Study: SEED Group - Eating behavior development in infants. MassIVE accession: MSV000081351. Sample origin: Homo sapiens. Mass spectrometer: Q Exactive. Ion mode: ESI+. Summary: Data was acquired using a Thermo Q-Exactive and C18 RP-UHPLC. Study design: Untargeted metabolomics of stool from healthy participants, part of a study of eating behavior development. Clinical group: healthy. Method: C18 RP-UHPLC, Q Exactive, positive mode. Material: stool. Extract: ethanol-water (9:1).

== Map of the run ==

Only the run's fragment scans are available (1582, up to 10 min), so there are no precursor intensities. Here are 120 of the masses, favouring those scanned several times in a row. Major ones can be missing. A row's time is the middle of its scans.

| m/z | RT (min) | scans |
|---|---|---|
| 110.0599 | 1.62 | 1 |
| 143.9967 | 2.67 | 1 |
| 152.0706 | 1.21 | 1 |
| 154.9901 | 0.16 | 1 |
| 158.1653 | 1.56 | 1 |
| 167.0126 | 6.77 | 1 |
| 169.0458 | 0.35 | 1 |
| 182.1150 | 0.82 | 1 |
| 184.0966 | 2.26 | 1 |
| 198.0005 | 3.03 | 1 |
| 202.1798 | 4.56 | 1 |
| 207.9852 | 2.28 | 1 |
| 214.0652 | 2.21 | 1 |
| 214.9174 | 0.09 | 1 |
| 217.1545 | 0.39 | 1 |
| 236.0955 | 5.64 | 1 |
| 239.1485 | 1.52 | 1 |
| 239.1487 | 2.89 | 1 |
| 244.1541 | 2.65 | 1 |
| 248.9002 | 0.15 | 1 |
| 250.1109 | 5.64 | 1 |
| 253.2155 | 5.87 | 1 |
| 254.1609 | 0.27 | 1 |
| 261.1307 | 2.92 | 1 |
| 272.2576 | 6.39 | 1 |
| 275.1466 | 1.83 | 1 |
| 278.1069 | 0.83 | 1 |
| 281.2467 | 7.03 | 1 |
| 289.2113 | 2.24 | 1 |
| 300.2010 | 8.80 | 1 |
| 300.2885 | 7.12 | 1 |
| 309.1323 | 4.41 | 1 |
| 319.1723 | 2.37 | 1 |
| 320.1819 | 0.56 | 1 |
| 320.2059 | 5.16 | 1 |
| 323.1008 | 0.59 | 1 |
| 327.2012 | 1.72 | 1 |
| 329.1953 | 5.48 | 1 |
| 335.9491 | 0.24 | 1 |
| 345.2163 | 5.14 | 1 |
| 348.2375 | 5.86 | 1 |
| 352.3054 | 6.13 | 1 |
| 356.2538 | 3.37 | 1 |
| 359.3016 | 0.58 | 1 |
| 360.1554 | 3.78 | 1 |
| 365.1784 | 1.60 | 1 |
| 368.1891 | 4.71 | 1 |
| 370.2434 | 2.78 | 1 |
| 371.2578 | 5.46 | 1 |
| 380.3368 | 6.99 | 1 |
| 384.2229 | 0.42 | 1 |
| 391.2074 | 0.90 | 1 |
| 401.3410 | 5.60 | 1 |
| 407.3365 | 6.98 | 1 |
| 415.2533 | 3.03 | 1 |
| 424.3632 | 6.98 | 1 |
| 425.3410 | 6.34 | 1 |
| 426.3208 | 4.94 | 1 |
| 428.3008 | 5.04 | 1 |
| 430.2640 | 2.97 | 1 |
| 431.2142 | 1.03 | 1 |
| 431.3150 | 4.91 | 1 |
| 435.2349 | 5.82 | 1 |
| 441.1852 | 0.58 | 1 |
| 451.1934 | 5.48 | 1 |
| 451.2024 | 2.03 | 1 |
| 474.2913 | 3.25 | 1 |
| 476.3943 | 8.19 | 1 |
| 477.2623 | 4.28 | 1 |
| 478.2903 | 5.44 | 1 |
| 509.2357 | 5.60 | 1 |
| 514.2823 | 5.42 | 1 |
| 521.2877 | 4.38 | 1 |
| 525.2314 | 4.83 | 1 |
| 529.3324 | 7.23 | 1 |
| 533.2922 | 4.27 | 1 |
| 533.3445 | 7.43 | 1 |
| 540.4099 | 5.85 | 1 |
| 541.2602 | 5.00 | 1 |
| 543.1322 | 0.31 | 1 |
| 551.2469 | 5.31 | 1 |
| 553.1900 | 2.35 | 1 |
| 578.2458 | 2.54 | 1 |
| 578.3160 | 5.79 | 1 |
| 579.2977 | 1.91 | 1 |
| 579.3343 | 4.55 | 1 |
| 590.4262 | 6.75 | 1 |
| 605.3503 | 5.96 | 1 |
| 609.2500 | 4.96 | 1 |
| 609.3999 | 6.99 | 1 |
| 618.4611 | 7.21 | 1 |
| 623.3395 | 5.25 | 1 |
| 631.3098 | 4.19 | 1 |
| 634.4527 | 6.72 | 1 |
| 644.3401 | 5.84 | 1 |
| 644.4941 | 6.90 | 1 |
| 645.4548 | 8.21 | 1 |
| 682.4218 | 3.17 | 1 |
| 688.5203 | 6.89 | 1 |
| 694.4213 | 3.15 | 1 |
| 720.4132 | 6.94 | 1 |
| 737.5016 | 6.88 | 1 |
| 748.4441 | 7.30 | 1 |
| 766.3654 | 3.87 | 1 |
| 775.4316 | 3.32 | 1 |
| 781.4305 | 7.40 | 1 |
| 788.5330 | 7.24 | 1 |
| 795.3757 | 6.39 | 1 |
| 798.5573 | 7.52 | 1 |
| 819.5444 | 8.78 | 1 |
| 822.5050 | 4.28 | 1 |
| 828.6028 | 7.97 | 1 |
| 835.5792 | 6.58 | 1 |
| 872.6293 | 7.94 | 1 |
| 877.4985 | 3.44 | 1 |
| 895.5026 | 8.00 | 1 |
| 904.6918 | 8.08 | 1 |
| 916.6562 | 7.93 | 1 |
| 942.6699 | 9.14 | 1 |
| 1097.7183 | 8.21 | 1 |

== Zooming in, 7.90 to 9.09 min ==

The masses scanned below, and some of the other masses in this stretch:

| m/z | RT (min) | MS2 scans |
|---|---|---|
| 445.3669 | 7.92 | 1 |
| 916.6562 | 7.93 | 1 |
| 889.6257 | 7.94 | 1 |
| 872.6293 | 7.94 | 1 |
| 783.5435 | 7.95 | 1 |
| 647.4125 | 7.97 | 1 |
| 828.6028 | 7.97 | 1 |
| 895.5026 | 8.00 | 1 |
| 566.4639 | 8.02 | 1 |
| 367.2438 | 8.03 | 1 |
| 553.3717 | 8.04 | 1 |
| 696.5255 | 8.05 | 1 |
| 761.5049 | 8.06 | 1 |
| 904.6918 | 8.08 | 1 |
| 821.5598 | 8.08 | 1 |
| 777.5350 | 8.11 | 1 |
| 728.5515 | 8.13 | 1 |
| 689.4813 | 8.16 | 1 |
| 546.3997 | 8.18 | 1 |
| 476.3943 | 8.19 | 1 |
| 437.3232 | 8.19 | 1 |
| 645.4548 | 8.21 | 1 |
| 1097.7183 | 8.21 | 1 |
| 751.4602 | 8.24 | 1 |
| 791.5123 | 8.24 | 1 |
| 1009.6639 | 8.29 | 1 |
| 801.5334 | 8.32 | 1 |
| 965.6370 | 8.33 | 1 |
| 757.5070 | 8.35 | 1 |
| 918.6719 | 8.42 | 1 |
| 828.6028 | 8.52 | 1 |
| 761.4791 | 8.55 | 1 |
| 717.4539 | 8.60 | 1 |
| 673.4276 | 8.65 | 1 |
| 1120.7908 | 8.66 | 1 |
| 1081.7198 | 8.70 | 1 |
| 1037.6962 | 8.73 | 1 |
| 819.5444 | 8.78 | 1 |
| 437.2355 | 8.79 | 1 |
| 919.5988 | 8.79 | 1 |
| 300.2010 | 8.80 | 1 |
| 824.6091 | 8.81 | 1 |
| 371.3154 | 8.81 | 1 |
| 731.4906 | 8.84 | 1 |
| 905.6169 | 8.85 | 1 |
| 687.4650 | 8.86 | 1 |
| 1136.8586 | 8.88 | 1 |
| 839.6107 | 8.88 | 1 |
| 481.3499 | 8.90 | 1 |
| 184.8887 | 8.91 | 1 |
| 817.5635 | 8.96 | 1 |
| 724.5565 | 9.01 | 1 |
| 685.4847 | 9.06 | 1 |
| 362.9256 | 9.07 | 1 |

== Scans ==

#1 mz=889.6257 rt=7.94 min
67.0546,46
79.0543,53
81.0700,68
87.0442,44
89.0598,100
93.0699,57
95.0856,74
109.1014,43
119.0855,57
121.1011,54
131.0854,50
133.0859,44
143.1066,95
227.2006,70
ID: Ion formula probably C44H90NO16+. The selected precursor is its M+1 isotope peak.

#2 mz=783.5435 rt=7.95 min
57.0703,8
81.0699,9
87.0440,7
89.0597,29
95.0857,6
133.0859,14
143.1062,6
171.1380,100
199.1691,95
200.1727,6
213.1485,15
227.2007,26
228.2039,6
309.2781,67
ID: Small ions: 95.0857 C7H11+, 89.0597 C4H9O2+, 87.0440 C4H7O2+, 81.0699 C6H9+, 57.0703 C4H9+. Often a marker: 89.0597 (polyethylene glycol unit); isomers are possible.

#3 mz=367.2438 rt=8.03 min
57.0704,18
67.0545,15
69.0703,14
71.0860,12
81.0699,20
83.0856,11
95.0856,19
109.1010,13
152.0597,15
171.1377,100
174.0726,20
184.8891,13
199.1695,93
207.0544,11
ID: Small ions: 109.1010 C8H13+, 95.0856 C7H11+, 83.0856 C6H11+, 81.0699 C6H9+, 71.0860 C5H11+, 69.0703 C5H9+, 67.0545 C5H7+, 57.0704 C4H9+.

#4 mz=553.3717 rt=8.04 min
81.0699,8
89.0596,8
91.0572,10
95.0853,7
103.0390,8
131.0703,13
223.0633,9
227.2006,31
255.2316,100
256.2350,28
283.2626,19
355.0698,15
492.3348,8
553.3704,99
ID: Small ions: 131.0703 C6H11O3+, 103.0390 C4H7O3+, 95.0853 C7H11+, 89.0596 C4H9O2+, 81.0699 C6H9+.

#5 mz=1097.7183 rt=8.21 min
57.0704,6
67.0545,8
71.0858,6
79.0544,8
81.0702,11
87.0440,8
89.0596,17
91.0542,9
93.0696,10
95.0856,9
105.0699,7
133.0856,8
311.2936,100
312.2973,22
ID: Small ions: 105.0699 C8H9+, 95.0856 C7H11+, 93.0696 C7H9+, 91.0542 C7H7+, 89.0596 C4H9O2+, 87.0440 C4H7O2+, 81.0702 C6H9+, 79.0544 C6H7+, 71.0858 C5H11+, 67.0545 C5H7+, 57.0704 C4H9+. Often a marker: 89.0596 (polyethylene glycol unit); isomers are possible.

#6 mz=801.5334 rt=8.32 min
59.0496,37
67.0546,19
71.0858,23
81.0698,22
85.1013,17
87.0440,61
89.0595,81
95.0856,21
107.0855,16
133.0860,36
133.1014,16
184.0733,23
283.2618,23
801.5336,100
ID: Small ions: 107.0855 C8H11+, 95.0856 C7H11+, 89.0595 C4H9O2+, 87.0440 C4H7O2+, 85.1013 C6H13+, 81.0698 C6H9+, 71.0858 C5H11+, 67.0546 C5H7+, 59.0496 C3H7O+. Often a marker: 89.0595 (polyethylene glycol unit); isomers are possible.

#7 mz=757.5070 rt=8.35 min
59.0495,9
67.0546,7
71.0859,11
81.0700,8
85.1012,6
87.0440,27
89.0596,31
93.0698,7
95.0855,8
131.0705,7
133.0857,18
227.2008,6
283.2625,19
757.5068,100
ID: Small ions: 131.0705 C6H11O3+, 95.0855 C7H11+, 93.0698 C7H9+, 89.0596 C4H9O2+, 87.0440 C4H7O2+, 85.1012 C6H13+, 81.0700 C6H9+, 71.0859 C5H11+, 67.0546 C5H7+, 59.0495 C3H7O+. Often a marker: 89.0596 (polyethylene glycol unit); isomers are possible. Ranked ion formulas (unconfirmed): C41H73O12+, score 0.41.

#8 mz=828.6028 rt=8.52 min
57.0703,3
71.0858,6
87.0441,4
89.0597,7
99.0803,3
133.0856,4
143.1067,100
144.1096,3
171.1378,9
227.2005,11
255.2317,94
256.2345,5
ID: C42H86NO14+; most likely C42H82O14 as [M+NH4]+. No structure assigned.
Peak assignments: 255.2317: C16H31O2+ | 227.2005: C14H27O2+ | 171.1378: C10H19O2+ | 143.1067: C8H15O2+ | 89.0597: C4H9O2+ | 71.0858: C5H11+

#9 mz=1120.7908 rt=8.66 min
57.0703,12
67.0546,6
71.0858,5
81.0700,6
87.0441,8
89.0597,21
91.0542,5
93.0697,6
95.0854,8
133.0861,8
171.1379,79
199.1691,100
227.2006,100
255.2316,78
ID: Small ions: 95.0854 C7H11+, 93.0697 C7H9+, 91.0542 C7H7+, 89.0597 C4H9O2+, 87.0441 C4H7O2+, 81.0700 C6H9+, 71.0858 C5H11+, 67.0546 C5H7+, 57.0703 C4H9+. Often a marker: 89.0597 (polyethylene glycol unit); isomers are possible.

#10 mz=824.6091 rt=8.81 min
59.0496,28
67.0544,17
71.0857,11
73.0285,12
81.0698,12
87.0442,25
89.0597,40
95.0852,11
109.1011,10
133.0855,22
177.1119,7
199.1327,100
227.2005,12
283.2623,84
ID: Small ions: 109.1011 C8H13+, 95.0852 C7H11+, 89.0597 C4H9O2+, 87.0442 C4H7O2+, 81.0698 C6H9+, 73.0285 C3H5O2+, 71.0857 C5H11+, 67.0544 C5H7+, 59.0496 C3H7O+. Often a marker: 89.0597 (polyethylene glycol unit); isomers are possible.

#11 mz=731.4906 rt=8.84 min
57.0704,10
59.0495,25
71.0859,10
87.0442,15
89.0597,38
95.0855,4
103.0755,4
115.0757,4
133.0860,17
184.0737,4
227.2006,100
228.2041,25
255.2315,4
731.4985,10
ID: C37H72NaO12+; most likely C37H72O12 as [M+Na]+. No structure assigned. Another ion of the same compound would help confirm this.
Peak assignments: 731.4985: precursor | 227.2006: C14H27O2+ | 95.0855: C7H11+ | 89.0597: C4H9O2+ | 87.0442: C4H7O2+ | 71.0859: C5H11+ | 59.0495: C3H7O+ | 57.0704: C4H9+

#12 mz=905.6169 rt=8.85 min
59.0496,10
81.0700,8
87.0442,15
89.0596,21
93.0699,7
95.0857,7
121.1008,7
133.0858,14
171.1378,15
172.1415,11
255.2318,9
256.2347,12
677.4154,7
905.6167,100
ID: C46H90NaO15+; most likely C46H90O15 as [M+Na]+. No structure assigned. Another ion of the same compound would help confirm this.
Peak assignments: 905.6167: precursor | 255.2318: C16H31O2+ | 171.1378: C10H19O2+ | 121.1008: C9H13+ | 95.0857: C7H11+ | 93.0699: C7H9+ | 89.0596: C4H9O2+ | 87.0442: C4H7O2+ | 81.0700: C6H9+ | 59.0496: C3H7O+

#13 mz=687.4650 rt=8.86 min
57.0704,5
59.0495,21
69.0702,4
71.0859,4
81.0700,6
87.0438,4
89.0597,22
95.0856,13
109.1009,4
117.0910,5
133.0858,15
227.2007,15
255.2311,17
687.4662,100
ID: C35H68NaO11+; most likely C35H68O11 as [M+Na]+. No structure assigned. Another ion of the same compound would help confirm this.
Peak assignments: 687.4662: precursor | 255.2311: C16H31O2+ | 227.2007: C14H27O2+ | 117.0910: C6H13O2+ | 109.1009: C8H13+ | 95.0856: C7H11+ | 89.0597: C4H9O2+ | 87.0438: C4H7O2+ | 81.0700: C6H9+ | 71.0859: C5H11+ | 69.0702: C5H9+ | 59.0495: C3H7O+ | 57.0704: C4H9+

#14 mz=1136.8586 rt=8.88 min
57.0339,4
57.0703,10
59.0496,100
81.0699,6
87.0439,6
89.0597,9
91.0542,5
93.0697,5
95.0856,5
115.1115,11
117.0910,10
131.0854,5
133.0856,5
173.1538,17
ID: Small ions: 173.1538 C10H21O2+, 95.0856 C7H11+, 91.0542 C7H7+, 89.0597 C4H9O2+, 87.0439 C4H7O2+, 81.0699 C6H9+, 59.0496 C3H7O+, 57.0703 C4H9+.

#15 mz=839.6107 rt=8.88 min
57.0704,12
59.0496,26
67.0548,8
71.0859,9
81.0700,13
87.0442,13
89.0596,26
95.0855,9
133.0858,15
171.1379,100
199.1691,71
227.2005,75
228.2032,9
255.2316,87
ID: Ion formula probably C44H87O14+. Another ion of the same compound would help confirm this.
Peak assignments: 255.2316: C16H31O2+ | 227.2005: C14H27O2+ | 199.1691: C12H23O2+ | 171.1379: C10H19O2+ | 95.0855: C7H11+ | 89.0596: C4H9O2+ | 87.0442: C4H7O2+ | 81.0700: C6H9+ | 71.0859: C5H11+ | 67.0548: C5H7+ | 59.0496: C3H7O+ | 57.0704: C4H9+

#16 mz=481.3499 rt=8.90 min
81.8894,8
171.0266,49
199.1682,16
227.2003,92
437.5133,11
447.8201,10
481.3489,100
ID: C26H50NaO6+; most likely C26H50O6 as [M+Na]+. No structure assigned. Class: Fatty Acyls. Another ion of the same compound would help confirm this.
Peak assignments: 481.3489: precursor | 227.2003: C14H27O2+ | 199.1682: C12H23O2+ | 171.0266: C5H8NaO5+

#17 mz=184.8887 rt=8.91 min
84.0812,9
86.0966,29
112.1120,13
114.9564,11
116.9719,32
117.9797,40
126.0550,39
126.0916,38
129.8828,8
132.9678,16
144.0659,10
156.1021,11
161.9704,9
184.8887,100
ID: Likely inorganic or metal-containing ion. This scan alone may not settle the call.

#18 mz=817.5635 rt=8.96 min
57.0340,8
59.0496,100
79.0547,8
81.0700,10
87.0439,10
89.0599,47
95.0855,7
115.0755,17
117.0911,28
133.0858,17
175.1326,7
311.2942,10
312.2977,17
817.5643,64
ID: Tentatively CCCCCCCCCCCC(=O)OCCOCCOCCOCCOCCOCCOCCOCCOCCOCCOC(=O)CCCCCCCCC or a related isomer (C42H82O13, [M+Na]+). This scan alone may not settle the call.
Peak assignments: 817.5643: precursor | 311.2942: C20H39O2+ | 175.1326: C9H19O3+ | 117.0911: C6H13O2+ | 115.0755: C6H11O2+ | 95.0855: C7H11+ | 89.0599: C4H9O2+ | 87.0439: C4H7O2+ | 81.0700: C6H9+ | 79.0547: C6H7+ | 59.0496: C3H7O+ | 57.0340: C3H5O+

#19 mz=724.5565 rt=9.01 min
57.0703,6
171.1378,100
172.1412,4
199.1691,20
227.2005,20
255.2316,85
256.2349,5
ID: C38H78NO11+; most likely C38H74O11 as [M+NH4]+. No structure assigned. Class: Glycerolipids.
Peak assignments: 255.2316: C16H31O2+ | 227.2005: C14H27O2+ | 199.1691: C12H23O2+ | 171.1378: C10H19O2+ | 57.0703: C4H9+
Candidates for C38H74O11 [M+NH4]+, with the chance of each: CCCCCCCCCCCCCC(=O)OCCOCCOCCOCCOCCOCCOCCOCCOC(=O)CCCCCCC (in silico) 0.18 | CCCCCCCCCCCC(=O)OCCOCCOCCOCCOCCOCCOCCOCCOC(=O)CCCCCCCCC 0.04 | not listed 0.78

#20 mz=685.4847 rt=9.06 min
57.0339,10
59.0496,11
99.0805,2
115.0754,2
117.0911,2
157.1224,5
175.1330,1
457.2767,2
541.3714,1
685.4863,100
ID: C36H70NaO10+; most likely C36H70O10 as [M+Na]+. No structure assigned. Another ion of the same compound would help confirm this.
Peak assignments: 685.4863: precursor | 541.3714: C28H54NaO8+ | 457.2767: C22H42NaO8+ | 175.1330: C9H19O3+ | 157.1224: C9H17O2+ | 117.0911: C6H13O2+ | 115.0754: C6H11O2+ | 99.0805: C6H11O+ | 59.0496: C3H7O+ | 57.0339: C3H5O+

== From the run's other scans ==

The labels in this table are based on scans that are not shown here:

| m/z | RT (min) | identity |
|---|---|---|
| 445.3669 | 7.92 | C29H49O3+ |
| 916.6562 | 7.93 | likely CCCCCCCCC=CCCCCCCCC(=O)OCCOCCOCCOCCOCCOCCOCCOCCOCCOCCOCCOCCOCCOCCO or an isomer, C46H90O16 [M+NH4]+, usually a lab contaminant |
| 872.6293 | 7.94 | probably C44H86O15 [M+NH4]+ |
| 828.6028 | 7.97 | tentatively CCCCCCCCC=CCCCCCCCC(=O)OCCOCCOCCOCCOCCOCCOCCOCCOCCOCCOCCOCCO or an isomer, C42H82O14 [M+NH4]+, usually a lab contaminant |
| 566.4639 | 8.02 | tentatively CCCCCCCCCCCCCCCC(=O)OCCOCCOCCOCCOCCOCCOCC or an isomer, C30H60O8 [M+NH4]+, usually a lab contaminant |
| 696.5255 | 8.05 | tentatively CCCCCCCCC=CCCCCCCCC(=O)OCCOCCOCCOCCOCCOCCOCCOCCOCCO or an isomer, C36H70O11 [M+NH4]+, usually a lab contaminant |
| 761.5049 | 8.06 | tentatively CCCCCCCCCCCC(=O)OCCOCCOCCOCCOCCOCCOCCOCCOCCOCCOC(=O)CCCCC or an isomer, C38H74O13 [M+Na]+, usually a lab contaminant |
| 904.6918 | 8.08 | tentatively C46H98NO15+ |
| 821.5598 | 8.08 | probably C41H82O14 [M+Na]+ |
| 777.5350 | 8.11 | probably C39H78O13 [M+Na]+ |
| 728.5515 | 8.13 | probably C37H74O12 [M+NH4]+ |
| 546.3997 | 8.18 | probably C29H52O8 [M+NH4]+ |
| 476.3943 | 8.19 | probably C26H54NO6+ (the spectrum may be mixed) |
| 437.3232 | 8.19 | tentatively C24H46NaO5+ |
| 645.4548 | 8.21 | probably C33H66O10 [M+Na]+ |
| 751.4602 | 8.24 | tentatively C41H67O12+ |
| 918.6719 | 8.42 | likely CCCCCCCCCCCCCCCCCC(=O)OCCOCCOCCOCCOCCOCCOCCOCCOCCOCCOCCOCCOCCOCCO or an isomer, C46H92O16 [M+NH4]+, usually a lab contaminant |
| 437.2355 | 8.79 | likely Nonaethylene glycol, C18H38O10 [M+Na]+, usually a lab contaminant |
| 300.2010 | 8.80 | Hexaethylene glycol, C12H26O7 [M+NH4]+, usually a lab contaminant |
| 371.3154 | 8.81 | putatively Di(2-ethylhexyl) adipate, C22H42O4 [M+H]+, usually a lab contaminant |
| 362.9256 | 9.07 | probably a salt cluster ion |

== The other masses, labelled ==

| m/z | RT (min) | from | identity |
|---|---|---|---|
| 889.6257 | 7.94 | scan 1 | perhaps an isotope peak of C44H90NO16+ |
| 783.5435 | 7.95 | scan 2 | unlabelled |
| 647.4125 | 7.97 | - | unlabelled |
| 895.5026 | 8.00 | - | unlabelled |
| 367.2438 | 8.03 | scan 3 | unlabelled |
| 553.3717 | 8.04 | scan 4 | unlabelled |
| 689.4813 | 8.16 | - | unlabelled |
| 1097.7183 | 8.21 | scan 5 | unlabelled |
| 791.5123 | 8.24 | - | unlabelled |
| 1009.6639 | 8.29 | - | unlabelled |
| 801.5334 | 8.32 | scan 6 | unlabelled |
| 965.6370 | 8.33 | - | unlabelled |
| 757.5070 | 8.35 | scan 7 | unlabelled |
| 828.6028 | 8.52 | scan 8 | probably C42H82O14 [M+NH4]+ |
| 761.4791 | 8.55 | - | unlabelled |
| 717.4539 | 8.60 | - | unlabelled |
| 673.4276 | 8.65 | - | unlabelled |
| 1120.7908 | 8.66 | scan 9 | unlabelled |
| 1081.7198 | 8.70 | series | probably a PEG-type polymer or detergent, one of a series 44.026 Da apart in neutral mass |
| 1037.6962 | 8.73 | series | probably a PEG-type polymer or detergent, one of a series 44.026 Da apart in neutral mass |
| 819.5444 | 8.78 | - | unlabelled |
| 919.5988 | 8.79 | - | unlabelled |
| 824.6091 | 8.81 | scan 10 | unlabelled |
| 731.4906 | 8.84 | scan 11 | probably C37H72O12 [M+Na]+ |
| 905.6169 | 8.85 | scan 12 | probably C46H90O15 [M+Na]+, in a PEG-type series, so probably a contaminant |
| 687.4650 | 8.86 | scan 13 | probably C35H68O11 [M+Na]+ |
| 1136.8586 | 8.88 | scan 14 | unlabelled |
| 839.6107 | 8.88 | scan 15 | tentatively C44H87O14+ |
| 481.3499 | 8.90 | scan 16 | probably C26H50O6 [M+Na]+ |
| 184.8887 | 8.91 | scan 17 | probably an inorganic or metal-containing ion |
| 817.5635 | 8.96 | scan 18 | tentatively CCCCCCCCCCCC(=O)OCCOCCOCCOCCOCCOCCOCCOCCOCCOCCOC(=O)CCCCCCCCC or an isomer, C42H82O13 [M+Na]+, usually a lab contaminant |
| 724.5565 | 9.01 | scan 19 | probably C38H74O11 [M+NH4]+ |
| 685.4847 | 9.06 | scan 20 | probably C36H70O10 [M+Na]+ |